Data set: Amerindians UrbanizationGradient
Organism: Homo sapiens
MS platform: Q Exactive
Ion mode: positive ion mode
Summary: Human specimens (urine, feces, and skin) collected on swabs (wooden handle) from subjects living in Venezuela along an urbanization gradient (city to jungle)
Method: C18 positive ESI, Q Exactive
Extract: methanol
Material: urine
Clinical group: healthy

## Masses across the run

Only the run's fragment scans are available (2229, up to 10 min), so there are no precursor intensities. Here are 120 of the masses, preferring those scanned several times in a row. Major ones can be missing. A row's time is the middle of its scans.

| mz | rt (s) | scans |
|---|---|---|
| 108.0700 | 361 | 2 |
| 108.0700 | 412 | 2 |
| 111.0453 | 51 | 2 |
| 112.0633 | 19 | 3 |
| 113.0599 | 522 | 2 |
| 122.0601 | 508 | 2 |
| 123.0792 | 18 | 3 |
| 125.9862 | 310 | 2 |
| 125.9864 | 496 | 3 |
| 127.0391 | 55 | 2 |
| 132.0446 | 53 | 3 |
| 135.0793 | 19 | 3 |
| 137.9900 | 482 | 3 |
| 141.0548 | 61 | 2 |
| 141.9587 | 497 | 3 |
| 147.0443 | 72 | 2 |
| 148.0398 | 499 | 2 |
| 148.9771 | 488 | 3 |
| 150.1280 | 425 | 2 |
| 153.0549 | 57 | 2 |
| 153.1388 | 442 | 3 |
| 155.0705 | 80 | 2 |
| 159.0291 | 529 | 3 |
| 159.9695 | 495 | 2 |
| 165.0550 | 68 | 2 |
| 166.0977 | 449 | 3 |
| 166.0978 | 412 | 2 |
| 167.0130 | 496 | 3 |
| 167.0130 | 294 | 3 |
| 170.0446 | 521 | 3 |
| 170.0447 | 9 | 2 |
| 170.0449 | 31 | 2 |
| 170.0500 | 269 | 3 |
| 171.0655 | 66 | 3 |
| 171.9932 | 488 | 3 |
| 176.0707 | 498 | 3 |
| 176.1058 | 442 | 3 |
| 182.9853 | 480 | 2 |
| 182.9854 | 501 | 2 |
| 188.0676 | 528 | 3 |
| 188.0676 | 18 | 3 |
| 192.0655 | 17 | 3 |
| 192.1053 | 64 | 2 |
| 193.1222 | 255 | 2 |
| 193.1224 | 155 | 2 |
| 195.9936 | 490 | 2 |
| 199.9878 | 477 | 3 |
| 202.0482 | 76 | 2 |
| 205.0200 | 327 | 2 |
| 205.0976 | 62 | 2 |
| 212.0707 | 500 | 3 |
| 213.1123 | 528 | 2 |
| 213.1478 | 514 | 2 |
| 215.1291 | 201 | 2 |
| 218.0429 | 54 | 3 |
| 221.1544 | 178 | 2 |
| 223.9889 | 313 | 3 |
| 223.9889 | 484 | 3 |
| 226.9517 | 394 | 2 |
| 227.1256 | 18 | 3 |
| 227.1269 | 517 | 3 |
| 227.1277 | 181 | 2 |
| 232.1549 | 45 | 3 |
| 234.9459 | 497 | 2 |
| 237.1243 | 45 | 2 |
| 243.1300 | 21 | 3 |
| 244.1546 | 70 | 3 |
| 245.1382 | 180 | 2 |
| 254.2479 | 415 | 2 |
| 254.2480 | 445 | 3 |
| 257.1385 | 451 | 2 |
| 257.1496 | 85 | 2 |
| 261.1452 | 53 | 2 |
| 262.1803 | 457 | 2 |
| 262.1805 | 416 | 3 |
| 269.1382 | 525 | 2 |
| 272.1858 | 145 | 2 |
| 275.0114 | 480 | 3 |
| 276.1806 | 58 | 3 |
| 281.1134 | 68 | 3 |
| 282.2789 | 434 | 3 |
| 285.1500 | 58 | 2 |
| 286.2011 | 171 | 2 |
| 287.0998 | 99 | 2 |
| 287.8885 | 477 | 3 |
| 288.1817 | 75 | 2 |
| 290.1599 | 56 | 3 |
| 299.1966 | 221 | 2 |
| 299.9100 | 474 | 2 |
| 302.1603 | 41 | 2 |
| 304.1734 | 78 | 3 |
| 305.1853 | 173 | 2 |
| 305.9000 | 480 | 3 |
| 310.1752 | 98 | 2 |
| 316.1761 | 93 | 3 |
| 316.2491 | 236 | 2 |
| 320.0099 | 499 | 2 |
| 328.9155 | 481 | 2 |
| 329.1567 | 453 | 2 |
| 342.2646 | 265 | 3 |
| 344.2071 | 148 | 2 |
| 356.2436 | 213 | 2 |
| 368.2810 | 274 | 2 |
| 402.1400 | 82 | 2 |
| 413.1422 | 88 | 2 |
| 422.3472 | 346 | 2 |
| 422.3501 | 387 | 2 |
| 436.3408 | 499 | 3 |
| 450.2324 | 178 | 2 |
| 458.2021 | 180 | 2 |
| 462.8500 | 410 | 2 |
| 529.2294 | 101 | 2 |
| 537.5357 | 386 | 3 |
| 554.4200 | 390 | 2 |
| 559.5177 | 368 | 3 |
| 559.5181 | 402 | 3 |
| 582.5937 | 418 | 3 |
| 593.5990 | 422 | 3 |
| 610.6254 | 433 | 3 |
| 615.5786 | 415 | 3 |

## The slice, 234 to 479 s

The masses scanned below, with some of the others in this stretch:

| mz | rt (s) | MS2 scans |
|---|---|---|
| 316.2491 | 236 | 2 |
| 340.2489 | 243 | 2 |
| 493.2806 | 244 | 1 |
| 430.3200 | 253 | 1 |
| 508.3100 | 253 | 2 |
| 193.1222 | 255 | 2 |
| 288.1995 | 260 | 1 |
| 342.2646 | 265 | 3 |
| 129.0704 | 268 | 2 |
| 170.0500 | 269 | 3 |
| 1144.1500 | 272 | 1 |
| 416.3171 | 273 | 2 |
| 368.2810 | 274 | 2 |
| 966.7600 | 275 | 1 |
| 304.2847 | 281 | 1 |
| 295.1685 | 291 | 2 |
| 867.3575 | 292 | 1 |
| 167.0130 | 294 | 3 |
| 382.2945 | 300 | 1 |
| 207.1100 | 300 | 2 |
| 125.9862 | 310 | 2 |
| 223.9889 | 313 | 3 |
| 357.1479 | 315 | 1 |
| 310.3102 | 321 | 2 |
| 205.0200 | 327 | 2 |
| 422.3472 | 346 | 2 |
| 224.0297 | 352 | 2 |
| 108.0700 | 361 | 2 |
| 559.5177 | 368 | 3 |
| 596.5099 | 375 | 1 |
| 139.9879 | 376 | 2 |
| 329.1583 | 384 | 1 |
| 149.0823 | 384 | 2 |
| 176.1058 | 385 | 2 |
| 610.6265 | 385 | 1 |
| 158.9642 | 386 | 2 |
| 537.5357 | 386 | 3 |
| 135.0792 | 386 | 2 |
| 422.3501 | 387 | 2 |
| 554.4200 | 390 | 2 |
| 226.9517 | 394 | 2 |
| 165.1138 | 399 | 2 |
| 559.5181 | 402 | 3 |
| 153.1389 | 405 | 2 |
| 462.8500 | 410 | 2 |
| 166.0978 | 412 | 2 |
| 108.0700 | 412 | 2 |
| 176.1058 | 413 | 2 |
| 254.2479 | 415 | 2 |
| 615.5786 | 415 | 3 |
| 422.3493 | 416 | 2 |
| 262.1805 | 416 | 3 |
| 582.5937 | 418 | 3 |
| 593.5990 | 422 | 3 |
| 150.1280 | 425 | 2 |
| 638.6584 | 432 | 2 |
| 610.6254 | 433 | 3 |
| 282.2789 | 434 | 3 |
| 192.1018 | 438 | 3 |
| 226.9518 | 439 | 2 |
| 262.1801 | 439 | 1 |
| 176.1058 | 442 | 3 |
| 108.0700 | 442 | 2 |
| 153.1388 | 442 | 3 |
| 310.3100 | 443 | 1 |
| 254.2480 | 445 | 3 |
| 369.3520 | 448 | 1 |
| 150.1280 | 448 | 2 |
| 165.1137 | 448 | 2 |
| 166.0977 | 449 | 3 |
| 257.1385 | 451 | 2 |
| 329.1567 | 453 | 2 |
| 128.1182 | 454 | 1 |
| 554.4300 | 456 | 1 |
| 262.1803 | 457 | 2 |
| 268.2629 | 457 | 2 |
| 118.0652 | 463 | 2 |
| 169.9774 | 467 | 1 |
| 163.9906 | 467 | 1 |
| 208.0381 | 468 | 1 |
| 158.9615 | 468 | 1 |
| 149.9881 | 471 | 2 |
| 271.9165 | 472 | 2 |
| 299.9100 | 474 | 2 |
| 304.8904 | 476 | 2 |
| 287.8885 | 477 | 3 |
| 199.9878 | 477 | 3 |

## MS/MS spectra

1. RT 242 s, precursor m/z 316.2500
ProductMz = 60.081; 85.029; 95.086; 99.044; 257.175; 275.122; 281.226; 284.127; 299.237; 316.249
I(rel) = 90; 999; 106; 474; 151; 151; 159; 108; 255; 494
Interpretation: CAR 10:0, C17H33NO4, [M+H]+; acylcarnitine by its class-specific fragments.
Peak assignments:
- 316.249 C17H34NO4+ precursor
- 257.175 C14H25O4+ (C3H9N lost)
- 99.044 C5H7O2+
- 95.086 C7H11+
- 85.029 C4H5O2+
- 60.081 C3H10N+

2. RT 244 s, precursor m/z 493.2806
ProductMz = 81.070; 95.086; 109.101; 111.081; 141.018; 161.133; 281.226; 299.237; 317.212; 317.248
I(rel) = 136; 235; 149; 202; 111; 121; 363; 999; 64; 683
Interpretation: The ion is C27H41O8+. Confidence 0.99.
Peak assignments:
- 317.248 C21H33O2+
- 317.212 C20H29O3+
- 299.237 C21H31O+
- 281.226 C21H29+
- 161.133 C12H17+
- 141.018 C6H5O4+
- 111.081 C7H11O+
- 109.101 C8H13+
- 95.086 C7H11+
- 81.070 C6H9+

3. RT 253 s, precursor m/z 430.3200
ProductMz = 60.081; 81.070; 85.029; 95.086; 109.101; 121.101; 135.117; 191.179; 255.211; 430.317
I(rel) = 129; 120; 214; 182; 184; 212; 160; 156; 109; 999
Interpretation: C23H44NO6+; most likely C23H43NO6 as [M+H]+. No structure assigned. Confidence 0.91. Class: Fatty Acyls.
Peak assignments:
- 430.317 C23H44NO6+ precursor
- 191.179 C14H23+
- 135.117 C10H15+
- 121.101 C9H13+
- 109.101 C8H13+
- 95.086 C7H11+
- 85.029 C4H5O2+
- 81.070 C6H9+
- 60.081 C3H10N+

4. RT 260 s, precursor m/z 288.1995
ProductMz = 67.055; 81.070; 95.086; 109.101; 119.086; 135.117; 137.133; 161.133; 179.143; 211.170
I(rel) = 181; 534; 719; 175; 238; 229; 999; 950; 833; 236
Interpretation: Ion formula probably C15H30NO2S+. Confidence 0.59.
Peak assignments:
- 211.170 C13H23O2+ (C2H7NS lost)
- 179.143 C12H19O+
- 161.133 C12H17+
- 137.133 C10H17+
- 135.117 C10H15+
- 119.086 C9H11+
- 109.101 C8H13+
- 95.086 C7H11+
- 81.070 C6H9+
- 67.055 C5H7+

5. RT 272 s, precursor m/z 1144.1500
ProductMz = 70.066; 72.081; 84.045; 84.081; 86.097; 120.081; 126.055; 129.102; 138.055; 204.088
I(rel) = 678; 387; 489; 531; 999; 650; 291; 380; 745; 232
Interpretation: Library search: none. No formula scored well. Small ions: 120.081 C8H10N+, 86.097 C5H12N+, 84.081 C5H10N+, 84.045 C4H6NO+, 72.081 C4H10N+, 70.066 C4H8N+.

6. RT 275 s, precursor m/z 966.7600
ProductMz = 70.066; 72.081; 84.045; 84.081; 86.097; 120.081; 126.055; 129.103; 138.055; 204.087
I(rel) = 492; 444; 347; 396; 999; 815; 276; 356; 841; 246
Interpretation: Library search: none. No formula scored well. Small ions: 120.081 C8H10N+, 86.097 C5H12N+, 84.081 C5H10N+, 84.045 C4H6NO+, 72.081 C4H10N+, 70.066 C4H8N+.

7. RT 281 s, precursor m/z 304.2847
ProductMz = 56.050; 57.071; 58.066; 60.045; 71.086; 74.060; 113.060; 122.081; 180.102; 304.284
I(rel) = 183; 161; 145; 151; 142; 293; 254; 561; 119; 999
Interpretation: The ion is C17H38NO3+. Confidence 0.92.
Candidates for C17H38NO3 [M]+, with the chance of each:
- CCCCCCCCCCCCC[N+](O)(CCO)CCO (in silico): 13%
- not listed: 87%
Peak assignments:
- 304.284 C17H38NO3+ precursor
- 122.081 C4H12NO3+
- 113.060 C6H9O2+
- 74.060 C3H8NO+
- 71.086 C5H11+
- 60.045 C2H6NO+
- 58.066 C3H8N+
- 57.071 C4H9+
- 56.050 C3H6N+

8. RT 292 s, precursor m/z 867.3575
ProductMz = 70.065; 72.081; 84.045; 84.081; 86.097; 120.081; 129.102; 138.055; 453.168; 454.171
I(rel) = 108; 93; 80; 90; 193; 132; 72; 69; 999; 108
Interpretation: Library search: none. No formula scored well. Small ions: 120.081 C8H10N+, 86.097 C5H12N+, 84.081 C5H10N+, 84.045 C4H6NO+, 72.081 C4H10N+, 70.065 C4H8N+.

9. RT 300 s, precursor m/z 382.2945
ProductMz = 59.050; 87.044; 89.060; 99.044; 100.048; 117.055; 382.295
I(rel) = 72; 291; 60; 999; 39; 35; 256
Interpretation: The ion is C22H40NO4+. Confidence 1.00.
Peak assignments:
- 382.295 C22H40NO4+ precursor
- 99.044 C5H7O2+
- 87.044 C4H7O2+
- 59.050 C3H7O+

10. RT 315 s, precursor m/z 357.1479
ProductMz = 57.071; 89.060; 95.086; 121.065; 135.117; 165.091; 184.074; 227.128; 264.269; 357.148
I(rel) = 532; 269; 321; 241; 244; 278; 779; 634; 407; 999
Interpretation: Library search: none. Ranked ion formulas (unconfirmed): C16H25N2O5S+ 0.12. Small ions: 135.117 C10H15+, 95.086 C7H11+, 89.060 C4H9O2+, 57.071 C4H9+.

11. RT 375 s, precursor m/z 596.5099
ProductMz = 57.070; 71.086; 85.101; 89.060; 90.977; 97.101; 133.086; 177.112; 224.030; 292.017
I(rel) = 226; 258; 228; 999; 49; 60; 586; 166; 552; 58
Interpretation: C32H70NO8+; most likely C32H66O8 as [M+NH4]+. No structure assigned. Confidence 0.94.
Candidates for C32H66O8 [M+NH4]+, with the chance of each:
- CCCCCCCCCCCCCCCCCCOCCOCCOCCOCCOCCOCCOCCO: 51%
- not listed: 49%
Peak assignments:
- 97.101 C7H13+
- 85.101 C6H13+
- 71.086 C5H11+
- 57.070 C4H9+

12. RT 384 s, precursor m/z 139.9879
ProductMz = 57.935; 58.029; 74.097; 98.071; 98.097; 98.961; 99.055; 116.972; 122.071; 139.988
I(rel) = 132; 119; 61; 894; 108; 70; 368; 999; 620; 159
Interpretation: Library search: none. No formula scored well.

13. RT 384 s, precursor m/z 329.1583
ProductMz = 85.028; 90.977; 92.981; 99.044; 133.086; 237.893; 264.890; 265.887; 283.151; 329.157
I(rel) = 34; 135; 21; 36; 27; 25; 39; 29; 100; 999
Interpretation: Ion formula probably C14H26NaO7+. This ion alone may not settle the call.

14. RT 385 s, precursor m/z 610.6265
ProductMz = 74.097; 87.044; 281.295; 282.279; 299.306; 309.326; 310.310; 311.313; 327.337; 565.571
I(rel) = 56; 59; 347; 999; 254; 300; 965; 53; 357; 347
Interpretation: Ion formula probably C38H80N3O2+. This ion alone may not settle the call. Confidence 0.80.
Peak assignments:
- 565.571 C36H73N2O2+ (C2H7N lost)
- 327.337 C20H43N2O+
- 310.310 C20H40NO+
- 309.326 C20H41N2+
- 299.306 C18H39N2O+
- 282.279 C18H36NO+
- 281.295 C18H37N2+
- 87.044 C4H7O2+
- 74.097 C4H12N+

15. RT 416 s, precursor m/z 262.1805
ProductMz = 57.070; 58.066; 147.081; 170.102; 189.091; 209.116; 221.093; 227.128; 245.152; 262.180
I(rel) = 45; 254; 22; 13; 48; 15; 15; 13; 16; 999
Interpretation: The ion is C16H24NO2+. Confidence 1.00.
Peak assignments:
- 262.180 C16H24NO2+ precursor
- 189.091 C12H13O2+ (C4H11N lost)
- 147.081 C10H11O+
- 58.066 C3H8N+
- 57.070 C4H9+

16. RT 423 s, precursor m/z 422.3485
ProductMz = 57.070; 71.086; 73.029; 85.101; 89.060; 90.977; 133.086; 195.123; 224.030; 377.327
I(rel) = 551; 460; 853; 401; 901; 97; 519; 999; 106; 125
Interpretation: C22H48NO6+; most likely C22H44O6 as [M+NH4]+. No structure assigned. Confidence 0.93.
Candidates for C22H44O6 [M+NH4]+, with the chance of each:
- CCCCCCCCCCCCCOCCOCCOCCOCCOC=O (in silico): 20%
- not listed: 80%
Peak assignments:
- 377.327 C21H45O5+ (CH3NO lost)
- 195.123 C8H19O5+
- 85.101 C6H13+
- 73.029 C3H5O2+
- 71.086 C5H11+
- 57.070 C4H9+

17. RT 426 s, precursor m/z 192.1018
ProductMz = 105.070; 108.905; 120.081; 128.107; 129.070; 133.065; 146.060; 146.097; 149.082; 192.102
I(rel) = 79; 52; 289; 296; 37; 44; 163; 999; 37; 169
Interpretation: Level 3: related to the [M+H]+ ion of 2-Hydroxy-N-phenylpropanamide, CC(O)C(=O)Nc1ccccc1, with +C2H2 (+26.0157 Da). So [M+H]+ of C11H13NO2. Treat the relationship as a lead only.
Peak assignments:
- 192.102 C11H14NO2+ precursor
- 146.097 C10H12N+ (CH2O2 lost)
- 146.060 C9H8NO+ (C2H6O lost)
- 129.070 C10H9+ (CH5NO2 lost)
- 120.081 C8H10N+ (C3H4O2 lost)
- 105.070 C8H9+ (C3H5NO2 lost)

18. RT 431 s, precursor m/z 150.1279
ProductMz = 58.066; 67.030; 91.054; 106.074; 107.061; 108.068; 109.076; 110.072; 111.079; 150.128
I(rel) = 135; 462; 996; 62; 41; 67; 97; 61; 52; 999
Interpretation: The ion is C10H16N+. Confidence 1.00.
Peak assignments:
- 150.128 C10H16N+ precursor
- 91.054 C7H7+ (C3H9N lost)
- 58.066 C3H8N+ (C7H8 lost)

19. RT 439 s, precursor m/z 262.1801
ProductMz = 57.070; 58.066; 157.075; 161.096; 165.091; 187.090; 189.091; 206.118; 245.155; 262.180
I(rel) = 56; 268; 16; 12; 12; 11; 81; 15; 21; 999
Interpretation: The ion is C16H24NO2+. Confidence 1.00.
Peak assignments:
- 262.180 C16H24NO2+ precursor
- 245.155 C16H21O2+ (NH3 lost)
- 206.118 C12H16NO2+ (C4H8 lost)
- 189.091 C12H13O2+ (C4H11N lost)
- 165.091 C10H13O2+ (C6H11N lost)
- 161.096 C11H13O+
- 58.066 C3H8N+
- 57.070 C4H9+

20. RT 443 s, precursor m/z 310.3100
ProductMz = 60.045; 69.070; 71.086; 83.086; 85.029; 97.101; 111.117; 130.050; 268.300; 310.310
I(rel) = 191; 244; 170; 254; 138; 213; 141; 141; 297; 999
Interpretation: The ion is C20H40NO+. Confidence 1.00.
Peak assignments:
- 310.310 C20H40NO+ precursor
- 268.300 C18H38N+ (C2H2O lost)
- 111.117 C8H15+
- 97.101 C7H13+
- 83.086 C6H11+
- 71.086 C5H11+
- 69.070 C5H9+
- 60.045 C2H6NO+

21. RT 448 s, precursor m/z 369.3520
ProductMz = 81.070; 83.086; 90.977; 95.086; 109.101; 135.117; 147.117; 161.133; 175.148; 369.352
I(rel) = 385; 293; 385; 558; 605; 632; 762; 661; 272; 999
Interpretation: The ion is C27H45+. Confidence 1.00.
Peak assignments:
- 369.352 C27H45+ precursor
- 175.148 C13H19+
- 161.133 C12H17+
- 147.117 C11H15+
- 135.117 C10H15+
- 109.101 C8H13+
- 95.086 C7H11+
- 83.086 C6H11+
- 81.070 C6H9+

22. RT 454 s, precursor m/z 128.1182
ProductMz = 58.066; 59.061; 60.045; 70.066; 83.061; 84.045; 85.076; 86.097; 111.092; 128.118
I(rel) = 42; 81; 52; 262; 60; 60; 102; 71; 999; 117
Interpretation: The ion is C6H14N3+. Confidence 1.00.
Candidates for C6H13N3 [M+H]+, with the chance of each:
- 2-(2-methyl-4,5-dihydroimidazol-1-yl)ethanamine, CC1=NCCN1CCN: 10%
- not listed: 90%
Peak assignments:
- 128.118 C6H14N3+ precursor
- 111.092 C6H11N2+ (NH3 lost)
- 86.097 C5H12N+ (CH2N2 lost)
- 85.076 C4H9N2+ (C2H5N lost)
- 83.061 C4H7N2+ (C2H7N lost)
- 70.066 C4H8N+ (C2H6N2 lost)
- 59.061 C2H7N2+ (C4H7N lost)
- 58.066 C3H8N+ (C3H6N2 lost)

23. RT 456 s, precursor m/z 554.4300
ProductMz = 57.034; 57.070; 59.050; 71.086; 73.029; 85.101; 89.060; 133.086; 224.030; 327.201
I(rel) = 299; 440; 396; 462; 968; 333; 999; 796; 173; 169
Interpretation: C28H60NO9+; most likely C28H56O9 as [M+NH4]+. No structure assigned. Confidence 0.96.
Candidates for C28H56O9 [M+NH4]+, with the chance of each:
- CCCCCCCCCCCCCC(=O)OCCOCCOCCOCCOCCOCCOCCO: 13%
- not listed: 87%
Peak assignments:
- 327.201 C14H31O8+
- 133.086 C6H13O3+
- 89.060 C4H9O2+
- 85.101 C6H13+
- 73.029 C3H5O2+
- 71.086 C5H11+
- 59.050 C3H7O+
- 57.070 C4H9+
- 57.034 C3H5O+

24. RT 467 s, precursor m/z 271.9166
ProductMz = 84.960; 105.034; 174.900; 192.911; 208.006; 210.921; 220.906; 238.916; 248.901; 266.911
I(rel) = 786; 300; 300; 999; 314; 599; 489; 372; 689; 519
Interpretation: Likely inorganic or metal-containing ion. Confidence 0.80.

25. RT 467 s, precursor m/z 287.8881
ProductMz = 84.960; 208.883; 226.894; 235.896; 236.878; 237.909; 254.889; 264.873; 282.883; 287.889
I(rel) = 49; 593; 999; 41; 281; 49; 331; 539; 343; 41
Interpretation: Likely inorganic or metal-containing ion. Confidence 0.80.

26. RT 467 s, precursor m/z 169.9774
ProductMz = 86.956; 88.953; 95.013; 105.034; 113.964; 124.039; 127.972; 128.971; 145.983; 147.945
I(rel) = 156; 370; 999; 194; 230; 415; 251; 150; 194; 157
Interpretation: Likely inorganic or metal-containing ion. Confidence 0.80.

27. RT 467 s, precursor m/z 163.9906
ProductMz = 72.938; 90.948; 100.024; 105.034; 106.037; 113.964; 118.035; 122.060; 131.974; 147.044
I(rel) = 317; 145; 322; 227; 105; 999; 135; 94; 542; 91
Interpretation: Likely inorganic or metal-containing ion. Confidence 0.80.

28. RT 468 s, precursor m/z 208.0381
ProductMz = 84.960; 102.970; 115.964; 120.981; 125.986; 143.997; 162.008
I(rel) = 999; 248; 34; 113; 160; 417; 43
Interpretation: Likely calcium adduct ion: CaC7H10N3O2+. Confidence 0.80.

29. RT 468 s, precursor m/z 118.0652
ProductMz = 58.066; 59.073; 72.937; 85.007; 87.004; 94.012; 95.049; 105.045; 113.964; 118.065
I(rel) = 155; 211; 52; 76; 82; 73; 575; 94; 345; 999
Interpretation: Ion formula probably C8H8N+.

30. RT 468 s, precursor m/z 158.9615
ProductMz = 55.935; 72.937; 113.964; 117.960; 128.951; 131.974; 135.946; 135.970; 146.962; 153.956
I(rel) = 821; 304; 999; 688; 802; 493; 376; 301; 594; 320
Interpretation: Likely salt cluster ion. Confidence 0.80.

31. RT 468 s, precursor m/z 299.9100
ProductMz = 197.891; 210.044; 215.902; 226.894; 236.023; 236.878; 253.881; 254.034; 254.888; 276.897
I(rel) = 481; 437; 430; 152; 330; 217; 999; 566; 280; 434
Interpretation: Likely inorganic or metal-containing ion. This scan alone may not settle the call. Confidence 0.72.

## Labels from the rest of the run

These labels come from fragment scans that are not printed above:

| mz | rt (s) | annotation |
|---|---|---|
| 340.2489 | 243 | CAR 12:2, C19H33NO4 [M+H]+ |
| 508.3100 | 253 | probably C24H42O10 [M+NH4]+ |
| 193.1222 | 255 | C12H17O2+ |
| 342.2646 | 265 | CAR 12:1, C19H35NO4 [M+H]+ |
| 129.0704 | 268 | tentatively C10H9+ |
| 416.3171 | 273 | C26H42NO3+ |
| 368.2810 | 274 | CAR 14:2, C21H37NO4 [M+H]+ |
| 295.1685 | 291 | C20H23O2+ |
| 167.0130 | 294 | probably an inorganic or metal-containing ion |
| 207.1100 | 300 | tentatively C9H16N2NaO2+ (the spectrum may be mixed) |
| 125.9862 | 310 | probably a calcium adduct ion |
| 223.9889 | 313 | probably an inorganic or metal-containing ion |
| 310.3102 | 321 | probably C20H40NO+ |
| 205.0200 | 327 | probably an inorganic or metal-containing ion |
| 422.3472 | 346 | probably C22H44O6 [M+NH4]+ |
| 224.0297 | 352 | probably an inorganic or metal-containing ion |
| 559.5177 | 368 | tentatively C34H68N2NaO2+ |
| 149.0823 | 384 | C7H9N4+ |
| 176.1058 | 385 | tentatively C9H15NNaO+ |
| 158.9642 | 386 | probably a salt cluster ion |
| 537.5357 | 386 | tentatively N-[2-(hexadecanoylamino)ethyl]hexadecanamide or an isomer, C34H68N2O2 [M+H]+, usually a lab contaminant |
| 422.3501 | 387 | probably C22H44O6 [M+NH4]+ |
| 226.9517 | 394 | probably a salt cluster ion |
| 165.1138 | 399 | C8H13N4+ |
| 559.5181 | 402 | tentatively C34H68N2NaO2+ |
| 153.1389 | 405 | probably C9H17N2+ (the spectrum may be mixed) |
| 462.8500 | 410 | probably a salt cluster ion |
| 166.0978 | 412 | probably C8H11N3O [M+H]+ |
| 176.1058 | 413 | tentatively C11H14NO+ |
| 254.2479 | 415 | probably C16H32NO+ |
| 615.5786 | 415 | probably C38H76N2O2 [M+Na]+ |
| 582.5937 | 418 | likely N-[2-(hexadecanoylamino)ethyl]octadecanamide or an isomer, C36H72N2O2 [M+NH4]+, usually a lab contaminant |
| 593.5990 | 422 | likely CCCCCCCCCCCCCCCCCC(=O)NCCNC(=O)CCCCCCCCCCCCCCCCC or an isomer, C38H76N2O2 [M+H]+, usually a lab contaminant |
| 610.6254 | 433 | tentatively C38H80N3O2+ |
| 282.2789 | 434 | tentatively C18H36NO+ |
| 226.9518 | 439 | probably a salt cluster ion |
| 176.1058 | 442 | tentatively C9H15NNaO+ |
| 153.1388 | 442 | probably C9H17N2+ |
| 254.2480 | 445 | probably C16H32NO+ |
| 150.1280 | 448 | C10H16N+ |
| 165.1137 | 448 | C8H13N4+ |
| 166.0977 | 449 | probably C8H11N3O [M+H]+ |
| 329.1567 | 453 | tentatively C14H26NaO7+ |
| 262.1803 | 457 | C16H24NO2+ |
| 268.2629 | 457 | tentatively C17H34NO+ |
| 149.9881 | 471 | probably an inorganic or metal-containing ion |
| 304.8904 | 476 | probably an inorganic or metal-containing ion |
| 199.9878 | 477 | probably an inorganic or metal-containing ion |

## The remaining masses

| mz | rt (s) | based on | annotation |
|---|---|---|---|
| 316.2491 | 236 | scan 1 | CAR 10:0, C17H33NO4 [M+H]+ |
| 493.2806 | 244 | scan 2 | C27H41O8+ |
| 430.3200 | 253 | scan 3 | probably C23H43NO6 [M+H]+ |
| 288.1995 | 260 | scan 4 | tentatively C15H30NO2S+ |
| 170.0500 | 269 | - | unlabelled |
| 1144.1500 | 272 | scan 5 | unlabelled |
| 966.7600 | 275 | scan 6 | unlabelled |
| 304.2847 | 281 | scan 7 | C17H38NO3+ |
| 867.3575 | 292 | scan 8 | unlabelled |
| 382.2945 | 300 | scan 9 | C22H40NO4+ |
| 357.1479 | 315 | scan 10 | unlabelled |
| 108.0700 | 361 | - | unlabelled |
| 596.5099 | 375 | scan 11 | probably C32H66O8 [M+NH4]+ |
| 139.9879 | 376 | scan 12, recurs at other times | unlabelled (perhaps background, or a peak's tail) |
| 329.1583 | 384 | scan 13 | tentatively C14H26NaO7+ |
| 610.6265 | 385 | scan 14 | tentatively C38H80N3O2+ |
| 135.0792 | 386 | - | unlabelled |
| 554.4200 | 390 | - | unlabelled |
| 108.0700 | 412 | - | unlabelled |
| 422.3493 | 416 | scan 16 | probably C22H44O6 [M+NH4]+ |
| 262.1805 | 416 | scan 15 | C16H24NO2+ |
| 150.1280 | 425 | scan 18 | C10H16N+ |
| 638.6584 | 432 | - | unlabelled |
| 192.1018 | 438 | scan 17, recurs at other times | probably C11H13NO2 [M+H]+ (perhaps background, or a peak's tail) |
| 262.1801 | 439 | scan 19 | C16H24NO2+ |
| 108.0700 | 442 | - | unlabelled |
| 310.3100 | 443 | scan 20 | C20H40NO+ |
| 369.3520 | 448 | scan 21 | C27H45+ |
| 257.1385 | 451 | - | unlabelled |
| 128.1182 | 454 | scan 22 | C6H14N3+ |
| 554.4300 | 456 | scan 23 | probably C28H56O9 [M+NH4]+ |
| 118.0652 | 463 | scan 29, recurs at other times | tentatively C8H8N+ (perhaps background, or a peak's tail) |
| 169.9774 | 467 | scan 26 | probably an inorganic or metal-containing ion |
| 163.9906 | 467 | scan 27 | probably an inorganic or metal-containing ion |
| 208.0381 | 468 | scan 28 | probably a calcium adduct ion |
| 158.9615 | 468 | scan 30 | probably a salt cluster ion |
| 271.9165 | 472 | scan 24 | probably an inorganic or metal-containing ion |
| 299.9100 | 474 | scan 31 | probably an inorganic or metal-containing ion |
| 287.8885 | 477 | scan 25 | probably an inorganic or metal-containing ion |